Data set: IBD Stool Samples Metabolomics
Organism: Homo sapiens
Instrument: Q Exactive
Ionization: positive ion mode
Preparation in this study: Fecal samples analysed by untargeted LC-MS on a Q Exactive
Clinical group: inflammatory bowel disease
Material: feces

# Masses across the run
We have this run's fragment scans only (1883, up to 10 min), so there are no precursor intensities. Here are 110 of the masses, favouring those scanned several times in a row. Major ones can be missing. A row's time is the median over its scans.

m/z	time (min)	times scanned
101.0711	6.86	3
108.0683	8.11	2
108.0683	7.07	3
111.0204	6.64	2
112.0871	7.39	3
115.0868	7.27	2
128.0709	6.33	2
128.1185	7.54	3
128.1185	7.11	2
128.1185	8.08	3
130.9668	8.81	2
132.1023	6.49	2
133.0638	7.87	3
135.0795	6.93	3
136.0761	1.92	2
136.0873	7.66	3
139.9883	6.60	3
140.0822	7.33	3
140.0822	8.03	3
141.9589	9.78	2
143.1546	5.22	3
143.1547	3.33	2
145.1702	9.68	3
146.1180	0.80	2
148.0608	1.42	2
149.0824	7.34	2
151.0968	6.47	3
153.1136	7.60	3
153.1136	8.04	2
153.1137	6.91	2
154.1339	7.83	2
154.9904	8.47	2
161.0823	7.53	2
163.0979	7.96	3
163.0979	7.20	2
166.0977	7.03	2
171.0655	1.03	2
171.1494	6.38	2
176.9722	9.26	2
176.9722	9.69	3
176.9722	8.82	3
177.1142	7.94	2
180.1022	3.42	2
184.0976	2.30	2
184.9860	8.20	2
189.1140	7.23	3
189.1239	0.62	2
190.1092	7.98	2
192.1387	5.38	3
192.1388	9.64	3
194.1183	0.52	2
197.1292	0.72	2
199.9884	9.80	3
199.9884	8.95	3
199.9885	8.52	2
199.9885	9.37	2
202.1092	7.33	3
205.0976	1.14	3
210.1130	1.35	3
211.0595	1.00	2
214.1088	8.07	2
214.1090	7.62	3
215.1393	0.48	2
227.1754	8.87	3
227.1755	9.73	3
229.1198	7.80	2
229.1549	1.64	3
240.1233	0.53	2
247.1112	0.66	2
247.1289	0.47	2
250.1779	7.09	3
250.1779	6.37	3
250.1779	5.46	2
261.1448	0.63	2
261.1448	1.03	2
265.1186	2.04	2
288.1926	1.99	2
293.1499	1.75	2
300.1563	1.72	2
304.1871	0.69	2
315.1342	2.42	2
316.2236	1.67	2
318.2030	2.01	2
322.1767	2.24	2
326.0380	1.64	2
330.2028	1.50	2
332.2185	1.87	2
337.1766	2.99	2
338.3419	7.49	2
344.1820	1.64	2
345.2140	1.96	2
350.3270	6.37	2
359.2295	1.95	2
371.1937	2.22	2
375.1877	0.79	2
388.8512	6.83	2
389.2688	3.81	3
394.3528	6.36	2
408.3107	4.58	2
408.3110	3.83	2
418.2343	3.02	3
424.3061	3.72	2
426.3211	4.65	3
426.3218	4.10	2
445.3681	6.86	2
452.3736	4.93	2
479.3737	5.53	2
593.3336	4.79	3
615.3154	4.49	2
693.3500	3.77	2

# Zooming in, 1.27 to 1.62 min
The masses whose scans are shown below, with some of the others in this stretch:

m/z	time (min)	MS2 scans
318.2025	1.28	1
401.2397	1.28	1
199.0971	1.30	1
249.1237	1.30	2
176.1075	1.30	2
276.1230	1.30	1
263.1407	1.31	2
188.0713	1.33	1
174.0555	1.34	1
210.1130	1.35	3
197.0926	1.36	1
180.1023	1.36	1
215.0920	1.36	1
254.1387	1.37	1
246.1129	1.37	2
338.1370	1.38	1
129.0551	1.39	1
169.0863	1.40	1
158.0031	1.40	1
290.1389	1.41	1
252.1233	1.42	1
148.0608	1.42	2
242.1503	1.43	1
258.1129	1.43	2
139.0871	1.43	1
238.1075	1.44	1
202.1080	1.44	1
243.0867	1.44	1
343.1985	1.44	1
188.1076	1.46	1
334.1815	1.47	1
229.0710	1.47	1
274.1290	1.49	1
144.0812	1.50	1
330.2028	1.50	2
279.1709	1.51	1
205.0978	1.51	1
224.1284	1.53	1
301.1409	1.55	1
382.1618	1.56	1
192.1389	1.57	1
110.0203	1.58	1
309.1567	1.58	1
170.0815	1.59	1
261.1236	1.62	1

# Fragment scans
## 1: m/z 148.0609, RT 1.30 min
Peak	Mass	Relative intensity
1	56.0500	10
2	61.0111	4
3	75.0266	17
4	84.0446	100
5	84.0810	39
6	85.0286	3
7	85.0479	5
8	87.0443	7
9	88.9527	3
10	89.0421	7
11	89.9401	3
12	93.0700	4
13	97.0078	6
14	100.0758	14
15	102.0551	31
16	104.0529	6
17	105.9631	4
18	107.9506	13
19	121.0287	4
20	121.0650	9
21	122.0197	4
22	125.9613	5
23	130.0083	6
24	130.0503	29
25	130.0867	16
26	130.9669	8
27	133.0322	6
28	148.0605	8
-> Assigned ions: 102.0551 C4H8NO2+, 84.0446 C4H6NO+. Best structure, with high confidence: glutamic acid, NC(CCC(=O)O)C(=O)O (C5H9NO4, [M+H]+).
Candidates for C5H9NO4 [M+H]+, with the chance of each:
  glutamic acid, NC(CCC(=O)O)C(=O)O: 0.93
  not listed: 0.07

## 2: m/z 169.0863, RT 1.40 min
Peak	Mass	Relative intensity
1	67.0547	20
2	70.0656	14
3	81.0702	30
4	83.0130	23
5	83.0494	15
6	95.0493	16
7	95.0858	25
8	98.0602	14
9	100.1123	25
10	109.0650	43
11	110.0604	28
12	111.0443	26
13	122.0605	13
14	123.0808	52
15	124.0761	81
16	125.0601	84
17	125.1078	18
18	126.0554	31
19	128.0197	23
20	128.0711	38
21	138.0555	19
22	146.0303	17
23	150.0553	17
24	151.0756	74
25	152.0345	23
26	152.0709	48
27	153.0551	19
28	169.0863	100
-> Mass differences fit H2O to 151.0756, CH2O2 to 123.0808, C2H4O2 to 109.0650, C2H2O3 to 95.0858. Low-mass fragments fit 128.0711 C6H10NO2+, 125.0601 C7H9O2+, 124.0761 C7H10NO+, 123.0808 C8H11O+, 109.0650 C7H9O+. No confident formula. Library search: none.

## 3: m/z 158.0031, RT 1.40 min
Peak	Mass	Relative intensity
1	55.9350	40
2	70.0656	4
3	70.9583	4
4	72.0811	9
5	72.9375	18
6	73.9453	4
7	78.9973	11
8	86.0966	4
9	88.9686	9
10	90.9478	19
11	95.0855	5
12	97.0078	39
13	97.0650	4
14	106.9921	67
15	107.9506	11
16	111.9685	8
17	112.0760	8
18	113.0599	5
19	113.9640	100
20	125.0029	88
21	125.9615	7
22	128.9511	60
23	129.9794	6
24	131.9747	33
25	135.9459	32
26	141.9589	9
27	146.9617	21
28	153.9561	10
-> Likely inorganic or metal-containing ion.

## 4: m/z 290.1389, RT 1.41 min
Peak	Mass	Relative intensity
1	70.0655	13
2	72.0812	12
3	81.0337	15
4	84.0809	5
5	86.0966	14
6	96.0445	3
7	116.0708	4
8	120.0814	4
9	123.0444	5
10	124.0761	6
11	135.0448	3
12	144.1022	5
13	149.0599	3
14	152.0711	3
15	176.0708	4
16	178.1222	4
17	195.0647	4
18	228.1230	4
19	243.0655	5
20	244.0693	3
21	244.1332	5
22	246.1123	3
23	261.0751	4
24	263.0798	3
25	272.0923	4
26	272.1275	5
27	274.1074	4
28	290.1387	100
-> Fragments: 86.0966 C5H12N+, 81.0337 C5H5O+. Ion formula C16H20NO4+; adduct and structure open.

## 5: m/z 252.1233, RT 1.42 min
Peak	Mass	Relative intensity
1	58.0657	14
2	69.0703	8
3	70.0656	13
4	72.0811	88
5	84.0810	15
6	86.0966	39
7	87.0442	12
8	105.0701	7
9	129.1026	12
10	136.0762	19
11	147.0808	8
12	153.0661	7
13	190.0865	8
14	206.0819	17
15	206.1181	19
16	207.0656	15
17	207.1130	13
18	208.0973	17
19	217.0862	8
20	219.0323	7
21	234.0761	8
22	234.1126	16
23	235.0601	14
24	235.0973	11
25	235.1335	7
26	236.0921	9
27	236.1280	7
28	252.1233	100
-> Fragment formulas: 86.0966 C5H12N+, 72.0811 C4H10N+. Ion C13H18NO4+, likely [M+H]+ of C13H17NO4; structure open.

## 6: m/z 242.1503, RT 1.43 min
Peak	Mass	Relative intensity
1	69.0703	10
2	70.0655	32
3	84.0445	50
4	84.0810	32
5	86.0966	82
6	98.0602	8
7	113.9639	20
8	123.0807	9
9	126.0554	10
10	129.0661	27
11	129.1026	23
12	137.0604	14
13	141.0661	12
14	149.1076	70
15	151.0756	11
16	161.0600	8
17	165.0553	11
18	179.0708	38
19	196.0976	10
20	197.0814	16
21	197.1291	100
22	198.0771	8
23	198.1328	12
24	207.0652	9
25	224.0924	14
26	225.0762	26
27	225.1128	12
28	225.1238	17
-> Assigned ions: 197.1291 C10H17N2O2+, 149.1076 C9H13N2+, 86.0966 C5H12N+, 84.0445 C4H6NO+. Best ion formula, uncertain: C11H20N3O3+. Class: Carboxylic acids and derivatives.
Candidates for C11H19N3O3 [M+H]+, with the chance of each:
  CC(C)CC1NC(=O)C(CCC(N)=O)NC1=O: 0.13
  CC(C)CC(NC(=O)C1CCC(=O)N1)C(N)=O: 0.04
  not listed: 0.83

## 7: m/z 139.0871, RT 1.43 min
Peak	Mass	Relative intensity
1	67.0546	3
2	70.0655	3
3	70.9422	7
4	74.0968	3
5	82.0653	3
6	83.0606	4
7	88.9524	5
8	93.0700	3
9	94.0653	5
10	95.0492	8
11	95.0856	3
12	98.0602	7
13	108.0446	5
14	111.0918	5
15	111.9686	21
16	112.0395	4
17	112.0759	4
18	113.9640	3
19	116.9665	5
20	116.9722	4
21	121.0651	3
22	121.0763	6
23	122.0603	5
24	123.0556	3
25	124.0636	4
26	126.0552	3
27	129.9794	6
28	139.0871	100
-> Mass differences fit NH3 to 122.0603, H2O to 121.0763, CO to 111.0918, CH3NO to 94.0653. Fragment formulas: 122.0603 C7H8NO+, 121.0763 C7H9N2+, 111.0918 C6H11N2+, 98.0602 C5H8NO+, 95.0492 C6H7O+, 94.0653 C6H8N+. Best ion formula, uncertain: C7H11N2O+.

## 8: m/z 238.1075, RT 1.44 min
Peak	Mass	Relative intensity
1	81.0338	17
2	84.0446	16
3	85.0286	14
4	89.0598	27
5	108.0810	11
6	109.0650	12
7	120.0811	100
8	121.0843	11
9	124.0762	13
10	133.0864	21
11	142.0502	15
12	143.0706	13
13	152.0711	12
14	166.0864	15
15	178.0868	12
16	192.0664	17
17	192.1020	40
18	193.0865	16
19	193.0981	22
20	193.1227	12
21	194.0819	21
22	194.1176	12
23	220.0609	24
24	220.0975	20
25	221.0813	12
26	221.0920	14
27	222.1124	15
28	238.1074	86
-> Assigned ions: 192.1020 C11H14NO2+, 133.0864 C6H13O3+, 120.0811 C8H10N+, 89.0598 C4H9O2+. Ion C12H16NO4+, likely [M+H]+ of C12H15NO4; structure open.
Candidates for C12H15NO4 [M+H]+, with the chance of each:
  N-lactoyl-phenylalanine, CC(O)C(=O)NC(Cc1ccccc1)C(=O)O: 0.20
  3-hydroxypropionyl phenylalanine, O=C(CCO)NC(Cc1ccccc1)C(=O)O: 0.03
  not listed: 0.77

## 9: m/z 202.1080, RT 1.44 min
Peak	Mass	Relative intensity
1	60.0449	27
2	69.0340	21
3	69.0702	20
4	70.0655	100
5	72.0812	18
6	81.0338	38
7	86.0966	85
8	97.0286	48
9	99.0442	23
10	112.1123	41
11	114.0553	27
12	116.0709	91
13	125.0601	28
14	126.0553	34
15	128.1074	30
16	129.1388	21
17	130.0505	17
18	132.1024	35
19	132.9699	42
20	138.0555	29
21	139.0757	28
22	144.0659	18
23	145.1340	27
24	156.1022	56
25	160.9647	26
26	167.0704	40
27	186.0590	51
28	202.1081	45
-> Mass differences fit H2O + NH3 to 167.0704, CH2O2 to 156.1022, C2H2O3 to 128.1074, C5H8O4 to 70.0655. Peaks explained: 156.1022 C8H14NO2+, 116.0709 C5H10NO2+, 86.0966 C5H12N+, 70.0655 C4H8N+. Ion C9H16NO4+, likely [M+H]+ of C9H15NO4; structure open.

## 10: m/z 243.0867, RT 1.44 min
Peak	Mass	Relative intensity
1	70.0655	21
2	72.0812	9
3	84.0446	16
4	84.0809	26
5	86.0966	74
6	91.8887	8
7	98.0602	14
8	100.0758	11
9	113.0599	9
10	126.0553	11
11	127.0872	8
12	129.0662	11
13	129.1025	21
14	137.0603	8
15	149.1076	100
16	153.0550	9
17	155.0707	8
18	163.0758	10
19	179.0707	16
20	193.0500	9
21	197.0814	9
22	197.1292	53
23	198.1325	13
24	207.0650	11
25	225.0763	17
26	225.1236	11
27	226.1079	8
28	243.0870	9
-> Mass differences fit H2O to 225.0763, 2 H2O to 207.0650, CH2O2 + H2O to 179.0707. Low-mass fragments fit 126.0553 C6H8NO2+, 98.0602 C5H8NO+, 84.0809 C5H10N+, 84.0446 C4H6NO+, 70.0655 C4H8N+. Often a marker: 84.0809 (lysine or pipecolate immonium), 84.0446 (glutamate or glutamine fragment), 70.0655 (proline immonium); isomers are possible. No confident formula. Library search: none.

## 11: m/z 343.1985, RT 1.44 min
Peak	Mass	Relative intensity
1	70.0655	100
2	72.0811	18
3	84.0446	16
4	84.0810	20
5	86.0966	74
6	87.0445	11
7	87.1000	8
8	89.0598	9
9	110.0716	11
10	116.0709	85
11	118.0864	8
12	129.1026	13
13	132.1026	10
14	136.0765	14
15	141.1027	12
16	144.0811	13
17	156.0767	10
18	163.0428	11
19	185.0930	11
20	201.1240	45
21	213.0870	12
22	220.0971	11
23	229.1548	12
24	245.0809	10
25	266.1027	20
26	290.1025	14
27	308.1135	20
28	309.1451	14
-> Ion C15H27N4O5+, likely [M+H]+ of C15H26N4O5; structure open. A better scan would help confirm this.
Candidates for C15H26N4O5 [M+H]+, with the chance of each:
  Asn-Ile-Pro, CCC(C)C(NC(=O)C(N)CC(N)=O)C(=O)N1CCCC1C(=O)O: 0.20
  Asn-Leu-Pro, CC(C)CC(NC(=O)C(N)CC(N)=O)C(=O)N1CCCC1C(=O)O: 0.06
  not listed: 0.74

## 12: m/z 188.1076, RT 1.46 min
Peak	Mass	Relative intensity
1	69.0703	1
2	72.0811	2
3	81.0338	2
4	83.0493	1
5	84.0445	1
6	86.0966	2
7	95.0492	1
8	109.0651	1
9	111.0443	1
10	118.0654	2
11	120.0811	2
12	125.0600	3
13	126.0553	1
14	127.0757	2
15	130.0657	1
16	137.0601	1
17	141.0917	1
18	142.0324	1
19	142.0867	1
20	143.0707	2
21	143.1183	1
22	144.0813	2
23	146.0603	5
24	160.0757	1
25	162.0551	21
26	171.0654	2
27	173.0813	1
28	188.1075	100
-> Mass differences fit C3H6 to 146.0603. Best ion formula, uncertain: C12H14NO+. A better scan would help confirm this.

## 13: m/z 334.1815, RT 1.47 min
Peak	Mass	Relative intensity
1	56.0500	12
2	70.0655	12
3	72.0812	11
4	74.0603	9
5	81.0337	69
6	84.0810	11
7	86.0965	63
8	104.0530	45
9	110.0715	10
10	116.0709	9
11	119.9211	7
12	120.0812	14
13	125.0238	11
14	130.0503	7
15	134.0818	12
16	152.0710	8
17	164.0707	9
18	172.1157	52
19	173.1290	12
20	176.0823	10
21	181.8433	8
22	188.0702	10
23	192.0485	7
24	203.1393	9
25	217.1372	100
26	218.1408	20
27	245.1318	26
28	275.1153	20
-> Tentatively Met-Leu-Ala, CSCCC(N)C(=O)NC(CC(C)C)C(=O)NC(C)C(=O)O or a related isomer (C14H27N3O4S, [M+H]+).
Candidates for C14H27N3O4S [M+H]+, with the chance of each:
  Met-Leu-Ala, CSCCC(N)C(=O)NC(CC(C)C)C(=O)NC(C)C(=O)O: 0.13
  Met-Ile-Ala, CCC(C)C(NC(=O)C(N)CCSC)C(=O)NC(C)C(=O)O: 0.09
  not listed: 0.78

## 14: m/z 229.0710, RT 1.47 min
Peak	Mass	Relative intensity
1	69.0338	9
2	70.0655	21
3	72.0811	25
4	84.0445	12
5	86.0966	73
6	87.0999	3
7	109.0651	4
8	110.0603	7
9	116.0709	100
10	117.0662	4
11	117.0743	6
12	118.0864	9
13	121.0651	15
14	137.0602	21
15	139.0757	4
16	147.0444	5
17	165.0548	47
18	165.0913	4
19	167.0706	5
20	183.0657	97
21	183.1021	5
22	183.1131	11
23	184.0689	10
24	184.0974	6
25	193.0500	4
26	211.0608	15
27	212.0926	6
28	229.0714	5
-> Mass differences fit H2O to 211.0608, CH2O2 to 183.0657, CH2O2 + H2O to 165.0548. Low-mass fragments fit 137.0602 C8H9O2+, 121.0651 C8H9O+, 84.0445 C4H6NO+, 70.0655 C4H8N+, 69.0338 C4H5O+. Often a marker: 70.0655 (proline immonium); isomers are possible. No confident formula. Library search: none.

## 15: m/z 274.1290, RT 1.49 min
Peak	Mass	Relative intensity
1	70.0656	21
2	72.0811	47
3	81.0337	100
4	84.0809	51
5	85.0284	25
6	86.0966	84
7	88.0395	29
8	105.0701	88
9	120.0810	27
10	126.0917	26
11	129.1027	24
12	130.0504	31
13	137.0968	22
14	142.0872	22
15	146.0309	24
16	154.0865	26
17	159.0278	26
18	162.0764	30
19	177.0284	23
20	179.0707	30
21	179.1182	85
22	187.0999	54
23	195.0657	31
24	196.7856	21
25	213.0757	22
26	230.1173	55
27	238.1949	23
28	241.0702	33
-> Mass differences fit C5H8O4 to 142.0872. Best ion formula, uncertain: C12H20NO6+. A better scan would help confirm this.

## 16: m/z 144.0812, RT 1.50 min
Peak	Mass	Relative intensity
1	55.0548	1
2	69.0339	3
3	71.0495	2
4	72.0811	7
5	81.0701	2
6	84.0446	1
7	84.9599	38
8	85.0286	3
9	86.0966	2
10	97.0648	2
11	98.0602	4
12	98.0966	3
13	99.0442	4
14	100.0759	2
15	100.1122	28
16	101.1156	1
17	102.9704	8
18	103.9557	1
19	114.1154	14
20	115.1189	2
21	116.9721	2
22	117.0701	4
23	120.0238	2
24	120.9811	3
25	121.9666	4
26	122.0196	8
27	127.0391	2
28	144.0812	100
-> Mass differences fit HCN to 117.0701. Best ion formula, uncertain: C10H10N+. Possibly formed in the source.

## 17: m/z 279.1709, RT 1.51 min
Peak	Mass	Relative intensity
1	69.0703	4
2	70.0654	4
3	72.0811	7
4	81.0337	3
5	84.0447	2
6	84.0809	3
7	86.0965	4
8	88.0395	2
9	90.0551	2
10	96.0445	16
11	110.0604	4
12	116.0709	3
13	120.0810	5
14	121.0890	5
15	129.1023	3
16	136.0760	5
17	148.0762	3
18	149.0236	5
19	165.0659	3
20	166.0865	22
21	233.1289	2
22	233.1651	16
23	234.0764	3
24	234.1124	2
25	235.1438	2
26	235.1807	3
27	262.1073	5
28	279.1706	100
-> Assigned ions: 233.1651 C14H21N2O+, 166.0865 C9H12NO2+, 136.0760 C8H10NO+, 120.0810 C8H10N+, 96.0445 C5H6NO+, 72.0811 C4H10N+. Ion formula C15H23N2O3+; adduct and structure open. Class: Carboxylic acids and derivatives.

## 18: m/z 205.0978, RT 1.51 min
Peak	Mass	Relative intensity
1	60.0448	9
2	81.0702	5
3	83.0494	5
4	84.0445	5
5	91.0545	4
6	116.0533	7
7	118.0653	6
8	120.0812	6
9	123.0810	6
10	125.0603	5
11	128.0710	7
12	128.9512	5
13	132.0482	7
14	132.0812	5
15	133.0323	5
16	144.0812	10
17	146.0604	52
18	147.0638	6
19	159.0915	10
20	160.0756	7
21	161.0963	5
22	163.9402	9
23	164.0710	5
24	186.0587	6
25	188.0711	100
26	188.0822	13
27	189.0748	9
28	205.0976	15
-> Fragments: 188.0711 C11H10NO2+, 159.0915 C10H11N2+, 146.0604 C9H8NO+, 144.0812 C10H10N+. Ion C11H13N2O2+, likely [M+H]+ of C11H12N2O2; structure open.
Candidates for C11H12N2O2 [M+H]+, with the chance of each:
  Tryptophan, NC(Cc1c[nH]c2ccccc12)C(=O)O: 0.22
  2-(1H-indol-3-ylmethylamino)acetic acid, O=C(O)CNCc1c[nH]c2ccccc12: 0.05
  not listed: 0.73

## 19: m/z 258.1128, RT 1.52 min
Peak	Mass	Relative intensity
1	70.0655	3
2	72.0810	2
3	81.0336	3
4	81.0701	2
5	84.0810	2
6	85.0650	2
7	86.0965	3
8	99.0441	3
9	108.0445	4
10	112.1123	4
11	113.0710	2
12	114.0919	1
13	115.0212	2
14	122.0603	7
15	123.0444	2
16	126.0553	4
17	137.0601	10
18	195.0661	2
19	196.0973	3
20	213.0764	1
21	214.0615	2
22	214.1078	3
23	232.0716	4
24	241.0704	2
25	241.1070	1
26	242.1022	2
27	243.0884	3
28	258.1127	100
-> Peaks explained: 137.0601 C8H9O2+, 122.0603 C7H8NO+. Best ion formula, uncertain: C15H16NO3+.
Candidates for C15H15NO3 [M+H]+, with the chance of each:
  N-[(4-hydroxy-3-methoxyphenyl)methyl]benzamide, COc1cc(CNC(=O)c2ccccc2)ccc1O: 0.10
  not listed: 0.90

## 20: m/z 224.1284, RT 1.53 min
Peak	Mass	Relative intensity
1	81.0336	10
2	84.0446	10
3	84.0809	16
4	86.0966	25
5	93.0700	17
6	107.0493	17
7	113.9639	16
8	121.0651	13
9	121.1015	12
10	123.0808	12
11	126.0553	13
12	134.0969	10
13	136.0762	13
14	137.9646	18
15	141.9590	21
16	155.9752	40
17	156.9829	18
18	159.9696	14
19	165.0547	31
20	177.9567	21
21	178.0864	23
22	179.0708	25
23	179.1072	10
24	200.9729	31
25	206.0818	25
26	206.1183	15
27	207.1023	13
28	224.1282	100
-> Mass differences fit H2O to 206.1183, C2H7N to 179.0708, C2H6O to 178.0864, C3H9N to 165.0547. Assigned product ions: 179.0708 C10H11O3+, 165.0547 C9H9O3+, 86.0966 C5H12N+. Best ion formula, uncertain: C12H18NO3+.

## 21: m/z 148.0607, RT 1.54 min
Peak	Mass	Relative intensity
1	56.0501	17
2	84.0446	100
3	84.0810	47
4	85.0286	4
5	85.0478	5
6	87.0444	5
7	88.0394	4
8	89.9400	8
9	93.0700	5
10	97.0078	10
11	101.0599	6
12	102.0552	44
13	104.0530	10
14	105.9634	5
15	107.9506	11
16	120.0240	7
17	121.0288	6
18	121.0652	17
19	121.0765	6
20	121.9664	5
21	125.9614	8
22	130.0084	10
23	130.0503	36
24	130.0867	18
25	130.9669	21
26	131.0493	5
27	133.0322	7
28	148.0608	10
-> Peaks explained: 130.0503 C5H8NO3+, 102.0552 C4H8NO2+, 87.0444 C4H7O2+, 85.0286 C4H5O2+, 84.0446 C4H6NO+, 56.0501 C3H6N+. Best structure, with high confidence: glutamic acid, NC(CCC(=O)O)C(=O)O (C5H9NO4, [M+H]+). Class: Carboxylic acids and derivatives.
Candidates for C5H9NO4 [M+H]+, with the chance of each:
  glutamic acid, NC(CCC(=O)O)C(=O)O: 0.94
  not listed: 0.06

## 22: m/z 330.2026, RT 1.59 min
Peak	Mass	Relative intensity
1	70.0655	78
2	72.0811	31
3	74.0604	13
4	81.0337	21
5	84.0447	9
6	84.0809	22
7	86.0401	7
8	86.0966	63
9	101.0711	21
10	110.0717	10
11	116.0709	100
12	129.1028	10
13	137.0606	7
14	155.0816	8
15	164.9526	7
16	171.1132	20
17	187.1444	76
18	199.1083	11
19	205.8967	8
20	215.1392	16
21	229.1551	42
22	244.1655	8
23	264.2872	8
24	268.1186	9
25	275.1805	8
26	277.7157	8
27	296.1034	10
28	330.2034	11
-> Fragments: 229.1551 C11H21N2O3+, 187.1444 C9H19N2O2+, 116.0709 C5H10NO2+, 86.0966 C5H12N+, 72.0811 C4H10N+, 70.0655 C4H8N+. Ion C15H28N3O5+, likely [M+H]+ of C15H27N3O5; structure open. Class: Carboxylic acids and derivatives.
Candidates for C15H27N3O5 [M+H]+, with the chance of each:
  Thr-Ile-Pro, CCC(C)C(NC(=O)C(N)C(C)O)C(=O)N1CCCC1C(=O)O: 0.18
  Thr-Pro-Ile, CCC(C)C(NC(=O)C1CCCN1C(=O)C(N)C(C)O)C(=O)O: 0.04
  not listed: 0.78

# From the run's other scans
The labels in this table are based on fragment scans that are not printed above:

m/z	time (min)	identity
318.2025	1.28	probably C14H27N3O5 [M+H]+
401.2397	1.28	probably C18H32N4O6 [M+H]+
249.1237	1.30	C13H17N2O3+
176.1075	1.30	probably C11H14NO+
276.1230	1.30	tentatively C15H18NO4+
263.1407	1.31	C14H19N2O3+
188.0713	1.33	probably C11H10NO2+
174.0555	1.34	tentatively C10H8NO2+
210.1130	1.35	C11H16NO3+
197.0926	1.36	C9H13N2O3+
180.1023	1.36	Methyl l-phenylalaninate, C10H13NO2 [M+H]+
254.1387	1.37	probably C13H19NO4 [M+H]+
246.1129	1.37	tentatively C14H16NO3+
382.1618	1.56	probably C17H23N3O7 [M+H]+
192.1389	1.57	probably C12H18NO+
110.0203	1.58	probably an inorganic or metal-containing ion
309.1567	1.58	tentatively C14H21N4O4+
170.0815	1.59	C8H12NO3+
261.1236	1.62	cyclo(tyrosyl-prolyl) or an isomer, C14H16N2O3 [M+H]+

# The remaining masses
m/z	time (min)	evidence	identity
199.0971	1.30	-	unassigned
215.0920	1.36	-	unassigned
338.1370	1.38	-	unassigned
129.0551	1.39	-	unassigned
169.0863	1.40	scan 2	unassigned
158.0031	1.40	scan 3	probably an inorganic or metal-containing ion
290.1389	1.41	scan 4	C16H20NO4+
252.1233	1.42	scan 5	probably C13H17NO4 [M+H]+
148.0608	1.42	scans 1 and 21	glutamic acid, C5H9NO4 [M+H]+
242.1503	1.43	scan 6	tentatively C11H20N3O3+
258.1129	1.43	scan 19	tentatively C15H16NO3+
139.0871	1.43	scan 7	tentatively C7H11N2O+
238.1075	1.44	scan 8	probably C12H15NO4 [M+H]+
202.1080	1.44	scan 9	probably C9H15NO4 [M+H]+
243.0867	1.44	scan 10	unassigned
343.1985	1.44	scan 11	probably C15H26N4O5 [M+H]+
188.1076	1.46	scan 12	tentatively C12H14NO+
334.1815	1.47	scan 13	tentatively Met-Leu-Ala or an isomer, C14H27N3O4S [M+H]+
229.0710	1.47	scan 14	unassigned
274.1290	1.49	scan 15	tentatively C12H20NO6+
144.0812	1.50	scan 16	tentatively C10H10N+
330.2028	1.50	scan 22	probably C15H27N3O5 [M+H]+
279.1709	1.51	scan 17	C15H23N2O3+
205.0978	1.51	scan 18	probably C11H12N2O2 [M+H]+
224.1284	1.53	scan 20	tentatively C12H18NO3+
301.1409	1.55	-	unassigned